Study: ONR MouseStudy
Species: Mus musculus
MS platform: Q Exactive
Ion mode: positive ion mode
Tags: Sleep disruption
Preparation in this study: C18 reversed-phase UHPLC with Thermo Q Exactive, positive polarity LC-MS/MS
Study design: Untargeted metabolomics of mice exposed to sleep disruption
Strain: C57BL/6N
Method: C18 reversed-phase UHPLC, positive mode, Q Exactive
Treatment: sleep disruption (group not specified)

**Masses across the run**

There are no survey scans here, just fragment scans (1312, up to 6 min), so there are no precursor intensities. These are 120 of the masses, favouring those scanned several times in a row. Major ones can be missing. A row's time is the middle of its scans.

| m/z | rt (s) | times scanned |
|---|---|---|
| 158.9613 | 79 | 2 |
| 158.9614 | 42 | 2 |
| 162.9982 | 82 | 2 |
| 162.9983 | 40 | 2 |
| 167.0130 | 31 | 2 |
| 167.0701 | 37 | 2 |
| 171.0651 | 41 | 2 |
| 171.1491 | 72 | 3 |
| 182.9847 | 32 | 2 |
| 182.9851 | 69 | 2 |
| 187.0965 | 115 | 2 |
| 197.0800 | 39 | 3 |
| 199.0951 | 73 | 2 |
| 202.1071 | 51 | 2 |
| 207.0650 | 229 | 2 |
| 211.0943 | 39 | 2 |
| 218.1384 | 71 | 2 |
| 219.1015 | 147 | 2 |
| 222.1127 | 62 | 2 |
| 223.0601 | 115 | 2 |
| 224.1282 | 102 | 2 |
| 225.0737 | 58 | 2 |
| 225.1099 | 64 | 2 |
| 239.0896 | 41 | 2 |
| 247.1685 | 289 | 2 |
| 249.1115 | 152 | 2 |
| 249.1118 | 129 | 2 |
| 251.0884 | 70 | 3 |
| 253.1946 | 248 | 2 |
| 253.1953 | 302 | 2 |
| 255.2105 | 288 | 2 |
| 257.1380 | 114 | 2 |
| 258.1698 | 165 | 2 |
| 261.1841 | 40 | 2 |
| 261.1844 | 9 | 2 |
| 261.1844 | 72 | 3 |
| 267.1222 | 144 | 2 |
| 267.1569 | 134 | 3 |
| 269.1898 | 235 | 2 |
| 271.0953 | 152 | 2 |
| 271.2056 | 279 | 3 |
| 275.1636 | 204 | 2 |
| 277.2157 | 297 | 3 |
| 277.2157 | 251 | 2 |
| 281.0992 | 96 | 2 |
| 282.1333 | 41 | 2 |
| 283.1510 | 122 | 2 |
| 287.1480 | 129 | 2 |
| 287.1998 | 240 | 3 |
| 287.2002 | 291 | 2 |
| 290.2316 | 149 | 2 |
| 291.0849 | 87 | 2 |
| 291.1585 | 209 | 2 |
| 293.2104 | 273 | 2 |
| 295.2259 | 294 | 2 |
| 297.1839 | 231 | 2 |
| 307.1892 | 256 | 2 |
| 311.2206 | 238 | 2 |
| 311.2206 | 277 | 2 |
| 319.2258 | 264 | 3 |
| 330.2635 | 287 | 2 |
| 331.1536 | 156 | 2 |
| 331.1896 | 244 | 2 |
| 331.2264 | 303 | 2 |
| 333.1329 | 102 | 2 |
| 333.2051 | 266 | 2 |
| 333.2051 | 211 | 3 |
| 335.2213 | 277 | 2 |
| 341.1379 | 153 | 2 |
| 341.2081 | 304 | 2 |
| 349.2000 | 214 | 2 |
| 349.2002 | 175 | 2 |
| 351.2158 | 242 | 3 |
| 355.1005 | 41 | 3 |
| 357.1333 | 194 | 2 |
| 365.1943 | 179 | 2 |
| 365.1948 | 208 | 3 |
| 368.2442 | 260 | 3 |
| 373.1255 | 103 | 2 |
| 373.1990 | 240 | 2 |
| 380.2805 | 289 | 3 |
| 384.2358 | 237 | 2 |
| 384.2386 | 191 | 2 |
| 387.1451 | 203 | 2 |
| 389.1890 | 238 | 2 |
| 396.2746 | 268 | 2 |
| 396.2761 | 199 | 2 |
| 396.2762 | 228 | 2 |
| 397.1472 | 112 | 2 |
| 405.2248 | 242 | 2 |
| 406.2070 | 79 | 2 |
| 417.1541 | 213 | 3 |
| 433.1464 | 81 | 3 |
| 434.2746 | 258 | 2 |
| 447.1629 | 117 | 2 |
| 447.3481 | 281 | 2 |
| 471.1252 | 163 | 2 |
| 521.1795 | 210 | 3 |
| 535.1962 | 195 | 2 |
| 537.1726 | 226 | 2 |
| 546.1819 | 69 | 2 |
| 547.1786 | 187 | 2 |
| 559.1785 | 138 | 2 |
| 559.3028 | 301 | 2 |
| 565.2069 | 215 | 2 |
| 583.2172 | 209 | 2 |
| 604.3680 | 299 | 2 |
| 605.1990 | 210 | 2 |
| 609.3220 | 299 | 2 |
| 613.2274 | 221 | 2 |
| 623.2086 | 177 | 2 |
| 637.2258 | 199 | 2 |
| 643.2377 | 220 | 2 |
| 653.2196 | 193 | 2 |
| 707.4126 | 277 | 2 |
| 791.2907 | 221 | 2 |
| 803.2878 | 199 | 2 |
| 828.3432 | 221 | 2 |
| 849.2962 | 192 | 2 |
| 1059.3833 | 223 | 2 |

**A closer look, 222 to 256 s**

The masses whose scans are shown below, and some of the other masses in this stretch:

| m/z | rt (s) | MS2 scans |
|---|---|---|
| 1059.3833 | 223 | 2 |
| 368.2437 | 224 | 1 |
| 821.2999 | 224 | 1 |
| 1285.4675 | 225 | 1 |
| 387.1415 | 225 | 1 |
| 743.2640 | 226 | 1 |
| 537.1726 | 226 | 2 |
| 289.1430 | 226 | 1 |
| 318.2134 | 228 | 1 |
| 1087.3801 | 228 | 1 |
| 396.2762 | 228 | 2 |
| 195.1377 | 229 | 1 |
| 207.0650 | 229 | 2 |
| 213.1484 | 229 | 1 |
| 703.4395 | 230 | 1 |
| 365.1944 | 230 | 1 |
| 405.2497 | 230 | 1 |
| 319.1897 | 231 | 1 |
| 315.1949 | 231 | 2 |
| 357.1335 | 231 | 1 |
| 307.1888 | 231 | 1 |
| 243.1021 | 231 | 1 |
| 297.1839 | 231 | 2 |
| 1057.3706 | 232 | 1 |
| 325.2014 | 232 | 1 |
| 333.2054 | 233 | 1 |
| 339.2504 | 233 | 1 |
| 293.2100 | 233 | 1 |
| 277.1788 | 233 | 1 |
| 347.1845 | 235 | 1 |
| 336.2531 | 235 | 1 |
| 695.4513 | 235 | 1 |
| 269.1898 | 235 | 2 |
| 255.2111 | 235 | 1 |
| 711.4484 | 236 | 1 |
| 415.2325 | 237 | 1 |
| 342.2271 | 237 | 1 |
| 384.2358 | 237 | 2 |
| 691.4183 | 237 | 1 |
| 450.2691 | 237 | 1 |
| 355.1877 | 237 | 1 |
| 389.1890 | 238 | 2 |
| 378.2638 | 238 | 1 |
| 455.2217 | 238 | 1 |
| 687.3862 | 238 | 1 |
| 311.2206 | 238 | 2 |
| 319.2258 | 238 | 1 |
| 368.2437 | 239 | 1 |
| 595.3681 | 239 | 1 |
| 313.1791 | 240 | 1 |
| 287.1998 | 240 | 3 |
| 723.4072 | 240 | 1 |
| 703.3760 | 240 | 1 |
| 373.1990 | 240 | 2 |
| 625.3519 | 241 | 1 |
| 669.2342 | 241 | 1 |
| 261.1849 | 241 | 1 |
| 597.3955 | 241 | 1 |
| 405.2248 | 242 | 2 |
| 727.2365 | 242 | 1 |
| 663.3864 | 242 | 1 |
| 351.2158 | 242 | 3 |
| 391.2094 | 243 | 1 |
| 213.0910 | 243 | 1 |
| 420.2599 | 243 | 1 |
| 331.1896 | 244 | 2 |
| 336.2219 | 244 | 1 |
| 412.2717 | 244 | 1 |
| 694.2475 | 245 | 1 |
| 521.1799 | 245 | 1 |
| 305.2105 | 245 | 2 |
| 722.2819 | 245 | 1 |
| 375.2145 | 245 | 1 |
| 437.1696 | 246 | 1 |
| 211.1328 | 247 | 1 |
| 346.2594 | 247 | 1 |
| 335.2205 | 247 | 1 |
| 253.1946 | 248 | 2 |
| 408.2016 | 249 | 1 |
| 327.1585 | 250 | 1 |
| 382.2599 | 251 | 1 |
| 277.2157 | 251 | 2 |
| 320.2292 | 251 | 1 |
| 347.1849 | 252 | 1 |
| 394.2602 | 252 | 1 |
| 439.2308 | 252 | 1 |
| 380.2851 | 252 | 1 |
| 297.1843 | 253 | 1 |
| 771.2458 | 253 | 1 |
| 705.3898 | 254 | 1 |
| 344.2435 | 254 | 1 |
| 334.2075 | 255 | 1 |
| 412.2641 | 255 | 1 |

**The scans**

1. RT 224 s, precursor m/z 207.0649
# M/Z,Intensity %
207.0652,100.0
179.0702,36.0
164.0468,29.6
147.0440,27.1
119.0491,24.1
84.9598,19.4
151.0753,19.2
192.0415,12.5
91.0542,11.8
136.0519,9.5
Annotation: Composition C11H11O4+; not identified further. Confidence 1.00.
Assigned peaks:
  207.0652 C11H11O4+ (precursor)
  192.0415 C10H8O4+•
  179.0702 C10H11O3+ (CO lost)
  164.0468 C9H8O3+•
  151.0753 C9H11O2+ (C2O2 lost)
  147.0440 C9H7O2+ (C2H4O2 lost)
  136.0519 C8H8O2+•
  119.0491 C8H7O+ (C3H4O3 lost)
  91.0542 C7H7+ (C4H4O4 lost)

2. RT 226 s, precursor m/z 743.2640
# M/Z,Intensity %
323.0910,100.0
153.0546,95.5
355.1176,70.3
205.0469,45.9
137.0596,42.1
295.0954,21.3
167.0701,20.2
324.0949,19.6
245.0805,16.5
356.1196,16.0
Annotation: Small ions: 153.0546 C8H9O3+.

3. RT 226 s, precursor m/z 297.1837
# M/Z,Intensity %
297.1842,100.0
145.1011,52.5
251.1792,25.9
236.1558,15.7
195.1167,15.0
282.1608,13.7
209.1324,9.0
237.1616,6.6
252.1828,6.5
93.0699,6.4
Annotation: Composition C20H25O2+; not identified further. Confidence 1.00. Likely class: Prenol lipids.
Assigned peaks:
  297.1842 C20H25O2+ (precursor)
  282.1608 C19H22O2+•
  251.1792 C19H23+ (CH2O2 lost)
  236.1558 C18H20+•
  209.1324 C16H17+ (C4H8O2 lost)
  195.1167 C15H15+ (C5H10O2 lost)
  145.1011 C11H13+ (C9H12O2 lost)
  93.0699 C7H9+

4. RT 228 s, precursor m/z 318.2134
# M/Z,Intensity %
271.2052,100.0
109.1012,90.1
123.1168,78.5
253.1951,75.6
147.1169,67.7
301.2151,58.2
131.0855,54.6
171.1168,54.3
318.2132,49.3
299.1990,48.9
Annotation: Small ions: 147.1169 C11H15+, 123.1168 C9H15+, 109.1012 C8H13+.

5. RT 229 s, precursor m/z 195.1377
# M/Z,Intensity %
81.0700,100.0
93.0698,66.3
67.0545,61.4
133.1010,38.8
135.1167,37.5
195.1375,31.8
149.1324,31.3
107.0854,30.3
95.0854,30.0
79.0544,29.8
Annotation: Composition C12H19O2+; not identified further. Confidence 1.00.
Assigned peaks:
  195.1375 C12H19O2+ (precursor)
  149.1324 C11H17+ (CH2O2 lost)
  135.1167 C10H15+ (C2H4O2 lost)
  133.1010 C10H13+ (C2H6O2 lost)
  107.0854 C8H11+ (C4H8O2 lost)
  95.0854 C7H11+ (C5H8O2 lost)
  93.0698 C7H9+ (C5H10O2 lost)
  81.0700 C6H9+ (C6H10O2 lost)
  79.0544 C6H7+ (C6H12O2 lost)
  67.0545 C5H7+ (C7H12O2 lost)

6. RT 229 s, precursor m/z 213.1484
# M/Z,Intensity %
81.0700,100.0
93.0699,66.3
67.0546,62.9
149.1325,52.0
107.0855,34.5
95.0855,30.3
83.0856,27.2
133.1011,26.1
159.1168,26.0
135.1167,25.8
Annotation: Composition C12H21O3+; not identified further. Confidence 1.00.
Assigned peaks:
  159.1168 C12H15+ (3 H2O lost)
  149.1325 C11H17+ (CH2O2 + H2O lost)
  135.1167 C10H15+ (C2H6O3 lost)
  133.1011 C10H13+
  107.0855 C8H11+ (C4H10O3 lost)
  95.0855 C7H11+ (C5H10O3 lost)
  93.0699 C7H9+ (C5H12O3 lost)
  83.0856 C6H11+ (C6H10O3 lost)
  81.0700 C6H9+ (C6H12O3 lost)
  67.0546 C5H7+ (C7H14O3 lost)

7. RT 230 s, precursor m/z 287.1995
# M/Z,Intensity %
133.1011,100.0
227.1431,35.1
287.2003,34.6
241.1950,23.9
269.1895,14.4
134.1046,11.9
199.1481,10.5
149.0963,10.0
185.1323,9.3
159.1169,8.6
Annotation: Composition C19H27O2+; not identified further. Confidence 1.00.
Assigned peaks:
  287.2003 C19H27O2+ (precursor)
  269.1895 C19H25O+ (H2O lost)
  241.1950 C18H25+ (CH2O2 lost)
  227.1431 C16H19O+ (C3H8O lost)
  199.1481 C15H19+ (C4H8O2 lost)
  185.1323 C14H17+ (C5H10O2 lost)
  159.1169 C12H15+ (C7H12O2 lost)
  149.0963 C10H13O+ (C9H14O lost)
  133.1011 C10H13+ (C9H14O2 lost)

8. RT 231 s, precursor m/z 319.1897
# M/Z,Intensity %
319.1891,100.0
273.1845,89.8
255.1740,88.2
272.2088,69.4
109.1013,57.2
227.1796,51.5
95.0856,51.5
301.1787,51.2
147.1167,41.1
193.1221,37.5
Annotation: Composition C19H27O4+; not identified further. Confidence 1.00.
Assigned peaks:
  319.1891 C19H27O4+ (precursor)
  301.1787 C19H25O3+ (H2O lost)
  273.1845 C18H25O2+ (CH2O2 lost)
  255.1740 C18H23O+ (CH2O2 + H2O lost)
  227.1796 C17H23+ (C2H4O4 lost)
  193.1221 C12H17O2+ (C7H10O2 lost)
  147.1167 C11H15+ (C8H12O4 lost)
  109.1013 C8H13+
  95.0856 C7H11+

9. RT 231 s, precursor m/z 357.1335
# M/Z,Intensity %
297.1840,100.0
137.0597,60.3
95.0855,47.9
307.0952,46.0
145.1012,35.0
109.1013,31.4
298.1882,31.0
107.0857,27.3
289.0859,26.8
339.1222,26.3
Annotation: Best ion formula, uncertain: C20H21O6+. Confidence 0.58.
Assigned peaks:
  339.1222 C20H19O5+ (H2O lost)
  307.0952 C19H15O4+
  289.0859 C19H13O3+
  145.1012 C11H13+
  137.0597 C8H9O2+
  109.1013 C8H13+
  107.0857 C8H11+
  95.0855 C7H11+
Structure candidates for C20H20O6 [M+H]+, most likely first:
  Balanophonin, COc1cc(C2Oc3c(OC)cc(C=CC=O)cc3C2CO)ccc1O: 39%
  something else: 61%

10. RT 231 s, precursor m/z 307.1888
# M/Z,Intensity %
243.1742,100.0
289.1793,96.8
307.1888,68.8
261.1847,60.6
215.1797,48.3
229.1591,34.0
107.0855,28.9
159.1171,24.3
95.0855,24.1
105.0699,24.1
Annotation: Composition C18H27O4+; not identified further. Confidence 1.00.
Assigned peaks:
  307.1888 C18H27O4+ (precursor)
  289.1793 C18H25O3+ (H2O lost)
  261.1847 C17H25O2+ (CH2O2 lost)
  243.1742 C17H23O+ (CH2O2 + H2O lost)
  229.1591 C16H21O+ (C2H6O3 lost)
  215.1797 C16H23+ (C2H4O4 lost)
  159.1171 C12H15+ (C6H12O4 lost)
  107.0855 C8H11+
  105.0699 C8H9+
  95.0855 C7H11+

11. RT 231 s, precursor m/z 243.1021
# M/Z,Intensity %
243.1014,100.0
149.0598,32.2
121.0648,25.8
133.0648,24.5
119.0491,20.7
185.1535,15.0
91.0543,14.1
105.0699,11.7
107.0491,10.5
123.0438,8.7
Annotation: Composition C15H15O3+; not identified further. Confidence 1.00. Likely class: Stilbenes.
Assigned peaks:
  243.1014 C15H15O3+ (precursor)
  149.0598 C9H9O2+ (C6H6O lost)
  133.0648 C9H9O+ (C6H6O2 lost)
  123.0438 C7H7O2+ (C8H8O lost)
  121.0648 C8H9O+ (C7H6O2 lost)
  119.0491 C8H7O+ (C7H8O2 lost)
  107.0491 C7H7O+ (C8H8O2 lost)
  105.0699 C8H9+ (C7H6O3 lost)
  91.0543 C7H7+ (C8H8O3 lost)

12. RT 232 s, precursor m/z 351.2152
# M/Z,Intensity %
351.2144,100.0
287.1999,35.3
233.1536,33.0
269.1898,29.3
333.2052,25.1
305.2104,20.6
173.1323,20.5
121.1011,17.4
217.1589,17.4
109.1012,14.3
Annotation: Composition C20H31O5+; not identified further. Confidence 1.00.
Assigned peaks:
  351.2144 C20H31O5+ (precursor)
  333.2052 C20H29O4+ (H2O lost)
  305.2104 C19H29O3+ (CH2O2 lost)
  287.1999 C19H27O2+ (CH2O2 + H2O lost)
  269.1898 C19H25O+
  233.1536 C15H21O2+ (C5H10O3 lost)
  217.1589 C15H21O+ (C5H10O4 lost)
  173.1323 C13H17+ (C7H14O5 lost)
  121.1011 C9H13+
  109.1012 C8H13+

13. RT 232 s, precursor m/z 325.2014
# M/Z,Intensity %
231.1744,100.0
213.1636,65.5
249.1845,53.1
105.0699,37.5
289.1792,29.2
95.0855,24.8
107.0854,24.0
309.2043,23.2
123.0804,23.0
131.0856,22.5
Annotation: Composition C18H29O5+; not identified further. Confidence 0.99.
Assigned peaks:
  289.1792 C18H25O3+ (2 H2O lost)
  249.1845 C16H25O2+ (C2H4O3 lost)
  231.1744 C16H23O+ (C2H6O4 lost)
  213.1636 C16H21+
  131.0856 C10H11+ (C8H18O5 lost)
  123.0804 C8H11O+
  107.0854 C8H11+
  105.0699 C8H9+
  95.0855 C7H11+

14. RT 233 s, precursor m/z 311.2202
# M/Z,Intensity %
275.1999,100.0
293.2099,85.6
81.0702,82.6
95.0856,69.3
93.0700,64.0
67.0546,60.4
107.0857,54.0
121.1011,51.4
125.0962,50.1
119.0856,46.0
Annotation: Composition C18H31O4+; not identified further. Confidence 1.00.
Assigned peaks:
  293.2099 C18H29O3+ (H2O lost)
  275.1999 C18H27O2+ (2 H2O lost)
  125.0962 C8H13O+ (C10H18O3 lost)
  121.1011 C9H13+ (C9H18O4 lost)
  119.0856 C9H11+ (C9H20O4 lost)
  107.0857 C8H11+
  95.0856 C7H11+
  93.0700 C7H9+
  81.0702 C6H9+
  67.0546 C5H7+

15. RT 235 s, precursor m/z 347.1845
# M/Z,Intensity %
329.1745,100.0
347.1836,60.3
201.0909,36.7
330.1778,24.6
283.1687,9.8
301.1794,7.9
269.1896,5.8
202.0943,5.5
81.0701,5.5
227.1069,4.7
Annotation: Composition C20H27O5+; not identified further. Confidence 1.00. Likely class: Prenol lipids.
Assigned peaks:
  347.1836 C20H27O5+ (precursor)
  329.1745 C20H25O4+ (H2O lost)
  301.1794 C19H25O3+ (CH2O2 lost)
  283.1687 C19H23O2+ (CH2O2 + H2O lost)
  269.1896 C19H25O+ (CH2O4 lost)
  227.1069 C15H15O2+ (C5H12O3 lost)
  201.0909 C13H13O2+ (C7H14O3 lost)
  81.0701 C6H9+

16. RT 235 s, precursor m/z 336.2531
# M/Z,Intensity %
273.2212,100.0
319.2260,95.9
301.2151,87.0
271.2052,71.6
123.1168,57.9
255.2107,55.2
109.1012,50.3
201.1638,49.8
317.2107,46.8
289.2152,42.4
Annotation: Composition C20H34NO3+; not identified further. Confidence 1.00.
Assigned peaks:
  319.2260 C20H31O3+ (NH3 lost)
  301.2151 C20H29O2+ (H2O + NH3 lost)
  289.2152 C19H29O2+ (CH5NO lost)
  273.2212 C19H29O+ (CH5NO2 lost)
  271.2052 C19H27O+
  255.2107 C19H27+
  201.1638 C15H21+ (C5H13NO3 lost)
  123.1168 C9H15+
  109.1012 C8H13+

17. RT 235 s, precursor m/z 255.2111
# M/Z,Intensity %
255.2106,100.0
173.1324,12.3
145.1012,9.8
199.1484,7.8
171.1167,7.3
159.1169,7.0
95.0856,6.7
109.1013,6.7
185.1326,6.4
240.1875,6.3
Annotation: Composition C19H27+; not identified further. Confidence 1.00.
Assigned peaks:
  255.2106 C19H27+ (precursor)
  240.1875 C18H24+•
  199.1484 C15H19+ (C4H8 lost)
  185.1326 C14H17+ (C5H10 lost)
  173.1324 C13H17+ (C6H10 lost)
  171.1167 C13H15+ (C6H12 lost)
  159.1169 C12H15+ (C7H12 lost)
  145.1012 C11H13+ (C8H14 lost)
  109.1013 C8H13+ (C11H14 lost)
  95.0856 C7H11+ (C12H16 lost)

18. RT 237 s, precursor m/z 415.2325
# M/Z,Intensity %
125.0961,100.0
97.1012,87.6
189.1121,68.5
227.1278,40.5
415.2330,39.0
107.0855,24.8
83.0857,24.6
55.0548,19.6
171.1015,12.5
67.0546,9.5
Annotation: Composition C21H35O8+; not identified further. Confidence 0.94.
Assigned peaks:
  415.2330 C21H35O8+ (precursor)
  227.1278 C12H19O4+ (C9H16O4 lost)
  189.1121 C9H17O4+
  171.1015 C9H15O3+
  125.0961 C8H13O+
  107.0855 C8H11+
  97.1012 C7H13+
  83.0857 C6H11+
  67.0546 C5H7+
  55.0548 C4H7+

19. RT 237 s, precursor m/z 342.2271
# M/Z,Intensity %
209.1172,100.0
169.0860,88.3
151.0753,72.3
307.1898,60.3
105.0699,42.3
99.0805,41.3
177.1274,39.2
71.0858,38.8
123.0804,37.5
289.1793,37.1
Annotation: Likely formula C18H28O5 ([M+NH4]+, ion C18H32NO5+). Confidence 0.98.
Assigned peaks:
  307.1898 C18H27O4+ (H2O + NH3 lost)
  289.1793 C18H25O3+ (2 H2O + NH3 lost)
  209.1172 C12H17O3+ (C6H15NO2 lost)
  177.1274 C12H17O+ (C6H15NO4 lost)
  169.0860 C9H13O3+ (C9H19NO2 lost)
  151.0753 C9H11O2+ (C9H21NO3 lost)
  123.0804 C8H11O+
  105.0699 C8H9+
  99.0805 C6H11O+
  71.0858 C5H11+

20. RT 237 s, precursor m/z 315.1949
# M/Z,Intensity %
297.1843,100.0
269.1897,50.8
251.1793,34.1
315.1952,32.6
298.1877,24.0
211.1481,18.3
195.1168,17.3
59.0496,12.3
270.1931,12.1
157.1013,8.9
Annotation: Composition C20H27O3+; not identified further. Confidence 1.00. Likely class: Prenol lipids.
Assigned peaks:
  315.1952 C20H27O3+ (precursor)
  297.1843 C20H25O2+ (H2O lost)
  269.1897 C19H25O+ (CH2O2 lost)
  251.1793 C19H23+ (CH2O2 + H2O lost)
  211.1481 C16H19+ (C4H8O3 lost)
  195.1168 C15H15+ (C5H12O3 lost)
  157.1013 C12H13+ (C8H14O3 lost)
  59.0496 C3H7O+

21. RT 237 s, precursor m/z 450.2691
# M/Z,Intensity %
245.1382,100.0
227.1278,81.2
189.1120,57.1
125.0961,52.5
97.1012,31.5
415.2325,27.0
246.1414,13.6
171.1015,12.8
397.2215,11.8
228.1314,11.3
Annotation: Best ion formula, uncertain: C21H40NO9+.
Assigned peaks:
  415.2325 C21H35O8+ (H2O + NH3 lost)
  397.2215 C21H33O7+ (2 H2O + NH3 lost)
  245.1382 C12H21O5+
  227.1278 C12H19O4+
  189.1120 C9H17O4+
  171.1015 C9H15O3+
  125.0961 C8H13O+
  97.1012 C7H13+

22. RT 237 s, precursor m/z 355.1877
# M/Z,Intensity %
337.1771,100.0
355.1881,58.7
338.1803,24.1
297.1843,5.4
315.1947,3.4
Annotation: Likely formula C20H28O4 ([M+Na]+, ion C20H28NaO4+). Confidence 0.96.
Assigned peaks:
  355.1881 C20H28NaO4+ (precursor)
  337.1771 C20H26NaO3+ (H2O lost)
  297.1843 C20H25O2+
Structure candidates for C20H28O4 [M+Na]+, most likely first:
  CC(C)(O)c1ccc2c(c1)C(O)CC1C(C)(C(=O)O)CCCC21C: 9%
  Horminone, CC(C)C1=C(O)C2=C(C(=O)C1=O)C1(C)CCCC(C)(C)C1CC2O: 6%
  Jatrointelone L from S.guyanensis, CC1CC2C(CCC3(C)OC3C3=C(C1=O)C(O)C(C)C3=O)C2(C)C: 4%
  something else: 81%

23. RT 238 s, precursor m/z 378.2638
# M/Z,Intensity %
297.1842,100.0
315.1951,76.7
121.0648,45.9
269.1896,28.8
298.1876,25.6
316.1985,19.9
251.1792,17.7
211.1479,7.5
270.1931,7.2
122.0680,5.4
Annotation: Best ion formula, uncertain: C22H36NO4+. Confidence 0.63.
Assigned peaks:
  315.1951 C20H27O3+
  297.1842 C20H25O2+
  269.1896 C19H25O+
  251.1792 C19H23+
  121.0648 C8H9O+

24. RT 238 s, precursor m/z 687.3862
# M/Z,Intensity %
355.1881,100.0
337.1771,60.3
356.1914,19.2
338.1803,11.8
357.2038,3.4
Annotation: Comes out with scan 22, and the two masses fit one molecule, C20H28O4, as [M+Na]+ there and [2M+Na]+ here. The ion is then C40H56NaO8+.
Assigned peaks:
  355.1881 C20H28NaO4+
  337.1771 C20H26NaO3+

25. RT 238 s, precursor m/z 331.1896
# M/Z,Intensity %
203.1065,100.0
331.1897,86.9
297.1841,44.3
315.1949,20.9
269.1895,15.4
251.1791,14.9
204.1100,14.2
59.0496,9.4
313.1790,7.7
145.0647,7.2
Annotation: Composition C20H27O4+; not identified further. Confidence 1.00. Likely class: Prenol lipids.
Assigned peaks:
  331.1897 C20H27O4+ (precursor)
  313.1790 C20H25O3+ (H2O lost)
  269.1895 C19H25O+ (CH2O3 lost)
  251.1791 C19H23+ (CH4O4 lost)
  203.1065 C13H15O2+ (C7H12O2 lost)
  145.0647 C10H9O+ (C10H18O3 lost)
  59.0496 C3H7O+

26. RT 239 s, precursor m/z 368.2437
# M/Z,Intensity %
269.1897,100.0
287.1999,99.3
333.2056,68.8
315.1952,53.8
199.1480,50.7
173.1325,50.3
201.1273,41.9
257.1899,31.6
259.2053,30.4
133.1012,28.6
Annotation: Likely formula C20H30O5 ([M+NH4]+, ion C20H34NO5+). Confidence 0.97.
Assigned peaks:
  333.2056 C20H29O4+ (H2O + NH3 lost)
  315.1952 C20H27O3+ (2 H2O + NH3 lost)
  287.1999 C19H27O2+
  269.1897 C19H25O+
  259.2053 C18H27O+ (C2H7NO4 lost)
  257.1899 C18H25O+
  201.1273 C14H17O+
  199.1480 C15H19+
  173.1325 C13H17+ (C7H17NO5 lost)
  133.1012 C10H13+

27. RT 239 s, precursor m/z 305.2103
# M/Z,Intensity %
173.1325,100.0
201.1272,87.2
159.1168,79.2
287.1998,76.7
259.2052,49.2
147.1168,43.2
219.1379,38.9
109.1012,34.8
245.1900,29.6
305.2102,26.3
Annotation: Composition C19H29O3+; not identified further. Confidence 1.00.
Assigned peaks:
  305.2102 C19H29O3+ (precursor)
  287.1998 C19H27O2+ (H2O lost)
  259.2052 C18H27O+ (CH2O2 lost)
  245.1900 C17H25O+ (C2H4O2 lost)
  219.1379 C14H19O2+ (C5H10O lost)
  201.1272 C14H17O+ (C5H12O2 lost)
  173.1325 C13H17+ (C6H12O3 lost)
  159.1168 C12H15+ (C7H14O3 lost)
  147.1168 C11H15+ (C8H14O3 lost)
  109.1012 C8H13+ (C11H16O3 lost)

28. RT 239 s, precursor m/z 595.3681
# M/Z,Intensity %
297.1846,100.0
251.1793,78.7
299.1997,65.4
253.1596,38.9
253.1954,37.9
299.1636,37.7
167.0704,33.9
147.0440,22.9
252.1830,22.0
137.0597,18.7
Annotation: Unknown.

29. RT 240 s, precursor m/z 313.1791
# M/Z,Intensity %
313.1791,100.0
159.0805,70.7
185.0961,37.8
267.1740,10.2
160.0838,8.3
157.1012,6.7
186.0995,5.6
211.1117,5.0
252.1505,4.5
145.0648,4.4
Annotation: Composition C20H25O3+; not identified further. Confidence 1.00. Likely class: Prenol lipids.
Assigned peaks:
  313.1791 C20H25O3+ (precursor)
  267.1740 C19H23O+ (CH2O2 lost)
  211.1117 C15H15O+ (C5H10O2 lost)
  185.0961 C13H13O+ (C7H12O2 lost)
  159.0805 C11H11O+ (C9H14O2 lost)
  157.1012 C12H13+ (C8H12O3 lost)
  145.0648 C10H9O+ (C10H16O2 lost)

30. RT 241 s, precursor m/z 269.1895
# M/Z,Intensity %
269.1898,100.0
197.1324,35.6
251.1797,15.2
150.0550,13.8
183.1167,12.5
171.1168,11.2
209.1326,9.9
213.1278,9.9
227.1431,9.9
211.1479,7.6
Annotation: Composition C19H25O+; not identified further. Confidence 1.00.
Assigned peaks:
  269.1898 C19H25O+ (precursor)
  251.1797 C19H23+ (H2O lost)
  227.1431 C16H19O+ (C3H6 lost)
  213.1278 C15H17O+ (C4H8 lost)
  211.1479 C16H19+ (C3H6O lost)
  209.1326 C16H17+ (C3H8O lost)
  197.1324 C15H17+ (C4H8O lost)
  183.1167 C14H15+ (C5H10O lost)
  171.1168 C13H15+ (C6H10O lost)

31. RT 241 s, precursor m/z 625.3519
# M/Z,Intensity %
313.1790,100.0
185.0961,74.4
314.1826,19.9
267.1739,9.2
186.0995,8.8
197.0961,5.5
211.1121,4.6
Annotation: Composition C40H49O6+; not identified further. Confidence 0.97.
Assigned peaks:
  313.1790 C20H25O3+
  267.1739 C19H23O+
  211.1121 C15H15O+
  197.0961 C14H13O+
  185.0961 C13H13O+

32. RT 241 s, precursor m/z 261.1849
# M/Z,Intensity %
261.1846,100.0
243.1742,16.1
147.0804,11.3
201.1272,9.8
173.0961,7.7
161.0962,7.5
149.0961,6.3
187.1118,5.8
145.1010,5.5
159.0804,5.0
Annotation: Likely formula C17H24O2 ([M+H]+, ion C17H25O2+). Confidence 0.85.
Assigned peaks:
  261.1846 C17H25O2+ (precursor)
  243.1742 C17H23O+ (H2O lost)
  201.1272 C14H17O+ (C3H8O lost)
  187.1118 C13H15O+ (C4H10O lost)
  173.0961 C12H13O+ (C5H12O lost)
  161.0962 C11H13O+ (C6H12O lost)
  159.0804 C11H11O+ (C6H14O lost)
  149.0961 C10H13O+ (C7H12O lost)
  147.0804 C10H11O+ (C7H14O lost)
  145.1010 C11H13+ (C6H12O2 lost)

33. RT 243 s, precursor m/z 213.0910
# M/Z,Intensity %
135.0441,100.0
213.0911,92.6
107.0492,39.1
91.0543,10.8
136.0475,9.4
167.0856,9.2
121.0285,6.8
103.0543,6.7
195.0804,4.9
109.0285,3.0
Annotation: Composition C14H13O2+; not identified further. Confidence 1.00. Likely class: Stilbenes.
Assigned peaks:
  213.0911 C14H13O2+ (precursor)
  195.0804 C14H11O+ (H2O lost)
  167.0856 C13H11+ (CH2O2 lost)
  135.0441 C8H7O2+ (C6H6 lost)
  121.0285 C7H5O2+ (C7H8 lost)
  107.0492 C7H7O+ (C7H6O lost)
  103.0543 C8H7+ (C6H6O2 lost)
  91.0543 C7H7+ (C7H6O2 lost)

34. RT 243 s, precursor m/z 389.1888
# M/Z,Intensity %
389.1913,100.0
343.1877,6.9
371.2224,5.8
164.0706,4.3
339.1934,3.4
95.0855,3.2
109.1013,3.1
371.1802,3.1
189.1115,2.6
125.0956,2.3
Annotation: Small ions: 109.1013 C8H13+, 95.0855 C7H11+.

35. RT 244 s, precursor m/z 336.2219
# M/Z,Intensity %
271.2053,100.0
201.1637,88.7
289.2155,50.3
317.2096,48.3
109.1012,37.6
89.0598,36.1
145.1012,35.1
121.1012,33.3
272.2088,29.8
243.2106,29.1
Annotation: Small ions: 145.1012 C11H13+, 121.1012 C9H13+, 109.1012 C8H13+, 89.0598 C4H9O2+.

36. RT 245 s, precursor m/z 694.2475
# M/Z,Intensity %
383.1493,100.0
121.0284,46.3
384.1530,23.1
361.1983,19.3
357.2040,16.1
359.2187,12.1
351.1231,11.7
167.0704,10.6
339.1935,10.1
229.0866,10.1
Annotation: Likely formula C36H36O13 ([M+NH4]+, ion C36H40NO13+). Confidence 0.90.
Assigned peaks:
  383.1493 C22H23O6+
  351.1231 C21H19O5+
  229.0866 C14H13O3+
  167.0704 C9H11O3+
  121.0284 C7H5O2+

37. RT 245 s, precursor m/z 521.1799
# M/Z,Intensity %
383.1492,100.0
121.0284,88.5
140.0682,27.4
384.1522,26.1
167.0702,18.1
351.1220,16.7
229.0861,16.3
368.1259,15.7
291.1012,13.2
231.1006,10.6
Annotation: Composition C29H29O9+; not identified further. Confidence 0.93.
Assigned peaks:
  383.1492 C22H23O6+ (C7H6O3 lost)
  368.1259 C21H20O6+•
  351.1220 C21H19O5+ (C8H10O4 lost)
  291.1012 C19H15O3+
  231.1006 C14H15O3+
  229.0861 C14H13O3+
  167.0702 C9H11O3+
  121.0284 C7H5O2+

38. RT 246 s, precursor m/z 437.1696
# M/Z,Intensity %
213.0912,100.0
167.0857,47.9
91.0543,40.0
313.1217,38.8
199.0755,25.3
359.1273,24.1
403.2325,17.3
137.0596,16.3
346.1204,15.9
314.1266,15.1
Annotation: Small ions: 91.0543 C7H7+. Ranked ion formulas (unconfirmed): C24H25N2O6+ 0.43.

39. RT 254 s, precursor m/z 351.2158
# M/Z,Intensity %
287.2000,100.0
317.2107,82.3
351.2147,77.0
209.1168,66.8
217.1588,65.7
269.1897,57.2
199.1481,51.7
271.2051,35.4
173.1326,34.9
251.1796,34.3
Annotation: This mass peaks at the same time as that of scan 26, and together they fit one molecule, C20H30O5, as [M+NH4]+ there and [M+H]+ here. So this ion is probably C20H31O5+.
Assigned peaks:
  351.2147 C20H31O5+ (precursor)
  287.2000 C19H27O2+ (CH2O2 + H2O lost)
  271.2051 C19H27O+ (CH4O4 lost)
  269.1897 C19H25O+
  251.1796 C19H23+
  217.1588 C15H21O+ (C5H10O4 lost)
  209.1168 C12H17O3+ (C8H14O2 lost)
  199.1481 C15H19+ (C5H12O5 lost)
  173.1326 C13H17+ (C7H14O5 lost)

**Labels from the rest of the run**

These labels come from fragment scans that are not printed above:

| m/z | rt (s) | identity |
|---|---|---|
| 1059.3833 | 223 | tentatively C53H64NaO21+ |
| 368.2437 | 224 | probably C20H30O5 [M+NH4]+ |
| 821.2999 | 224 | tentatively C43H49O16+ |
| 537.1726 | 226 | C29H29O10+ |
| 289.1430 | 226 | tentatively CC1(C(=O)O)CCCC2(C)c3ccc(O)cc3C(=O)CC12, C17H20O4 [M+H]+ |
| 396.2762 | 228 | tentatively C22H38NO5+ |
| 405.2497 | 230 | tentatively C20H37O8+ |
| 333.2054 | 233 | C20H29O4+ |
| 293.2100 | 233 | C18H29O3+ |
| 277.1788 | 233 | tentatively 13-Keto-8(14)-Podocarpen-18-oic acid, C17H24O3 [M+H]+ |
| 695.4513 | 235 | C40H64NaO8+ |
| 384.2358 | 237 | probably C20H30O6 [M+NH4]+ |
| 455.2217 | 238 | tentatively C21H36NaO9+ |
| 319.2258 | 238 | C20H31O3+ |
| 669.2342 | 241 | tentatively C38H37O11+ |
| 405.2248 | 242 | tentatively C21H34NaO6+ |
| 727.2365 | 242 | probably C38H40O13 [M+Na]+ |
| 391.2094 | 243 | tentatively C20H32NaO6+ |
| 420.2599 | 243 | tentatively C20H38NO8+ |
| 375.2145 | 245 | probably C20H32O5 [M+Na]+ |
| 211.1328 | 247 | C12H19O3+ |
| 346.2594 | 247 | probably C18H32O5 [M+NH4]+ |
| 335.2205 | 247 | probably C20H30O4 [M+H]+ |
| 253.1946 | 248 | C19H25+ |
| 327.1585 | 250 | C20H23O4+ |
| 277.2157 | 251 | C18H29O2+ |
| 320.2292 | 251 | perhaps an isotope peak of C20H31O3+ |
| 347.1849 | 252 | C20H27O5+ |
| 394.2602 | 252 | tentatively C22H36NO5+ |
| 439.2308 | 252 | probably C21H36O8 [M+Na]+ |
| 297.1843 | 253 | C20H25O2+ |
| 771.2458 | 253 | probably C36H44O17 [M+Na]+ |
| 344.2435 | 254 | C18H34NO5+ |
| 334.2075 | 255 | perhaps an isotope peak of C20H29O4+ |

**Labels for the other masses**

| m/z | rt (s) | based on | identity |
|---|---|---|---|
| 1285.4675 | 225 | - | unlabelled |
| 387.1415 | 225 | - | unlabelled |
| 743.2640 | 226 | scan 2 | unlabelled |
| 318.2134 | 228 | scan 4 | unlabelled |
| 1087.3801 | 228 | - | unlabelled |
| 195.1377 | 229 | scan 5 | C12H19O2+ |
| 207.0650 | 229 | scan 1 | C11H11O4+ |
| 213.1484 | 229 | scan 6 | C12H21O3+ |
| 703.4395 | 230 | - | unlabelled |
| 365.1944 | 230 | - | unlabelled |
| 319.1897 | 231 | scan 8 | C19H27O4+ |
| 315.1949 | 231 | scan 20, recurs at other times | C20H27O3+ (perhaps background, or a peak's tail) |
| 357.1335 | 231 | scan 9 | tentatively C20H21O6+ |
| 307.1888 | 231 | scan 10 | C18H27O4+ |
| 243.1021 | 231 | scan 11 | C15H15O3+ |
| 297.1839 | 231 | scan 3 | C20H25O2+ |
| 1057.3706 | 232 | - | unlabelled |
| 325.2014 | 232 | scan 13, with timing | probably [M+H]+ of the molecule that gives 342.2271 (C18H28O5) |
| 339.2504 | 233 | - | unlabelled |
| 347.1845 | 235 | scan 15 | C20H27O5+ |
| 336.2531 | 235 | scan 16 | C20H34NO3+ |
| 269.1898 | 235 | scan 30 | C19H25O+ |
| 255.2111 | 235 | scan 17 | C19H27+ |
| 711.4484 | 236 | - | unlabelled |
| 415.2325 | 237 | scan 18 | C21H35O8+ |
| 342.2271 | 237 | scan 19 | probably C18H28O5 [M+NH4]+ |
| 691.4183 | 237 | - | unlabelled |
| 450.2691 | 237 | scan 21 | tentatively C21H40NO9+ |
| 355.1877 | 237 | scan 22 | probably C20H28O4 [M+Na]+ |
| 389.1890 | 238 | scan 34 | unlabelled |
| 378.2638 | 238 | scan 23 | tentatively C22H36NO4+ |
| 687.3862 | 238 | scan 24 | C40H56NaO8+ |
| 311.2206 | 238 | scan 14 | C18H31O4+ |
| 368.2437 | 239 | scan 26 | probably C20H30O5 [M+NH4]+ |
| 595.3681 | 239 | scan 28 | unlabelled |
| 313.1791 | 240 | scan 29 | C20H25O3+ |
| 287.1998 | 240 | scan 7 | C19H27O2+ |
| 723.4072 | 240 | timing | probably [2M+Na]+ of the molecule that gives 368.2437 (C20H30O5) |
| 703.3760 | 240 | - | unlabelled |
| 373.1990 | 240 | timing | probably [M+Na]+ of the molecule that gives 368.2437 (C20H30O5) |
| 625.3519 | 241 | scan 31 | C40H49O6+ |
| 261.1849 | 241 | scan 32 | probably C17H24O2 [M+H]+ |
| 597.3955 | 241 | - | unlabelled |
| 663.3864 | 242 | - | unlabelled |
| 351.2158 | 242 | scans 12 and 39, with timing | probably [M+H]+ of the molecule that gives 368.2437 (C20H30O5) |
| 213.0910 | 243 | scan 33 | C14H13O2+ |
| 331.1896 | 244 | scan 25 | C20H27O4+ |
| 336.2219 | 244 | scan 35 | unlabelled |
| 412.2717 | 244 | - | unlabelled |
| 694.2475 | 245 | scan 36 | probably C36H36O13 [M+NH4]+ |
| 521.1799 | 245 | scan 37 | C29H29O9+ |
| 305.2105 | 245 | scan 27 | C19H29O3+ |
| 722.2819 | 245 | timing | probably [M+NH4]+ of the molecule that gives 727.2365 (C38H40O13) |
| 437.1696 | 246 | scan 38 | unlabelled |
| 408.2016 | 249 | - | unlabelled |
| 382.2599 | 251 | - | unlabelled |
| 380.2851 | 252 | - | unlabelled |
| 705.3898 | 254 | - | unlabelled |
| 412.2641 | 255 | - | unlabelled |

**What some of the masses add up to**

- At 237 s, 2 masses probably come from one molecule, C18H28O5: 342.2271 [M+NH4]+ and 325.2014 [M+H]+.
- At 239 s, 4 masses probably come from one molecule, C20H30O5: 368.2437 [M+NH4]+, 351.2158 [M+H]+, 373.1990 [M+Na]+ and 723.4072 [2M+Na]+.
- At 242 s, 2 masses probably come from one molecule, C38H40O13: 727.2365 [M+Na]+ and 722.2819 [M+NH4]+.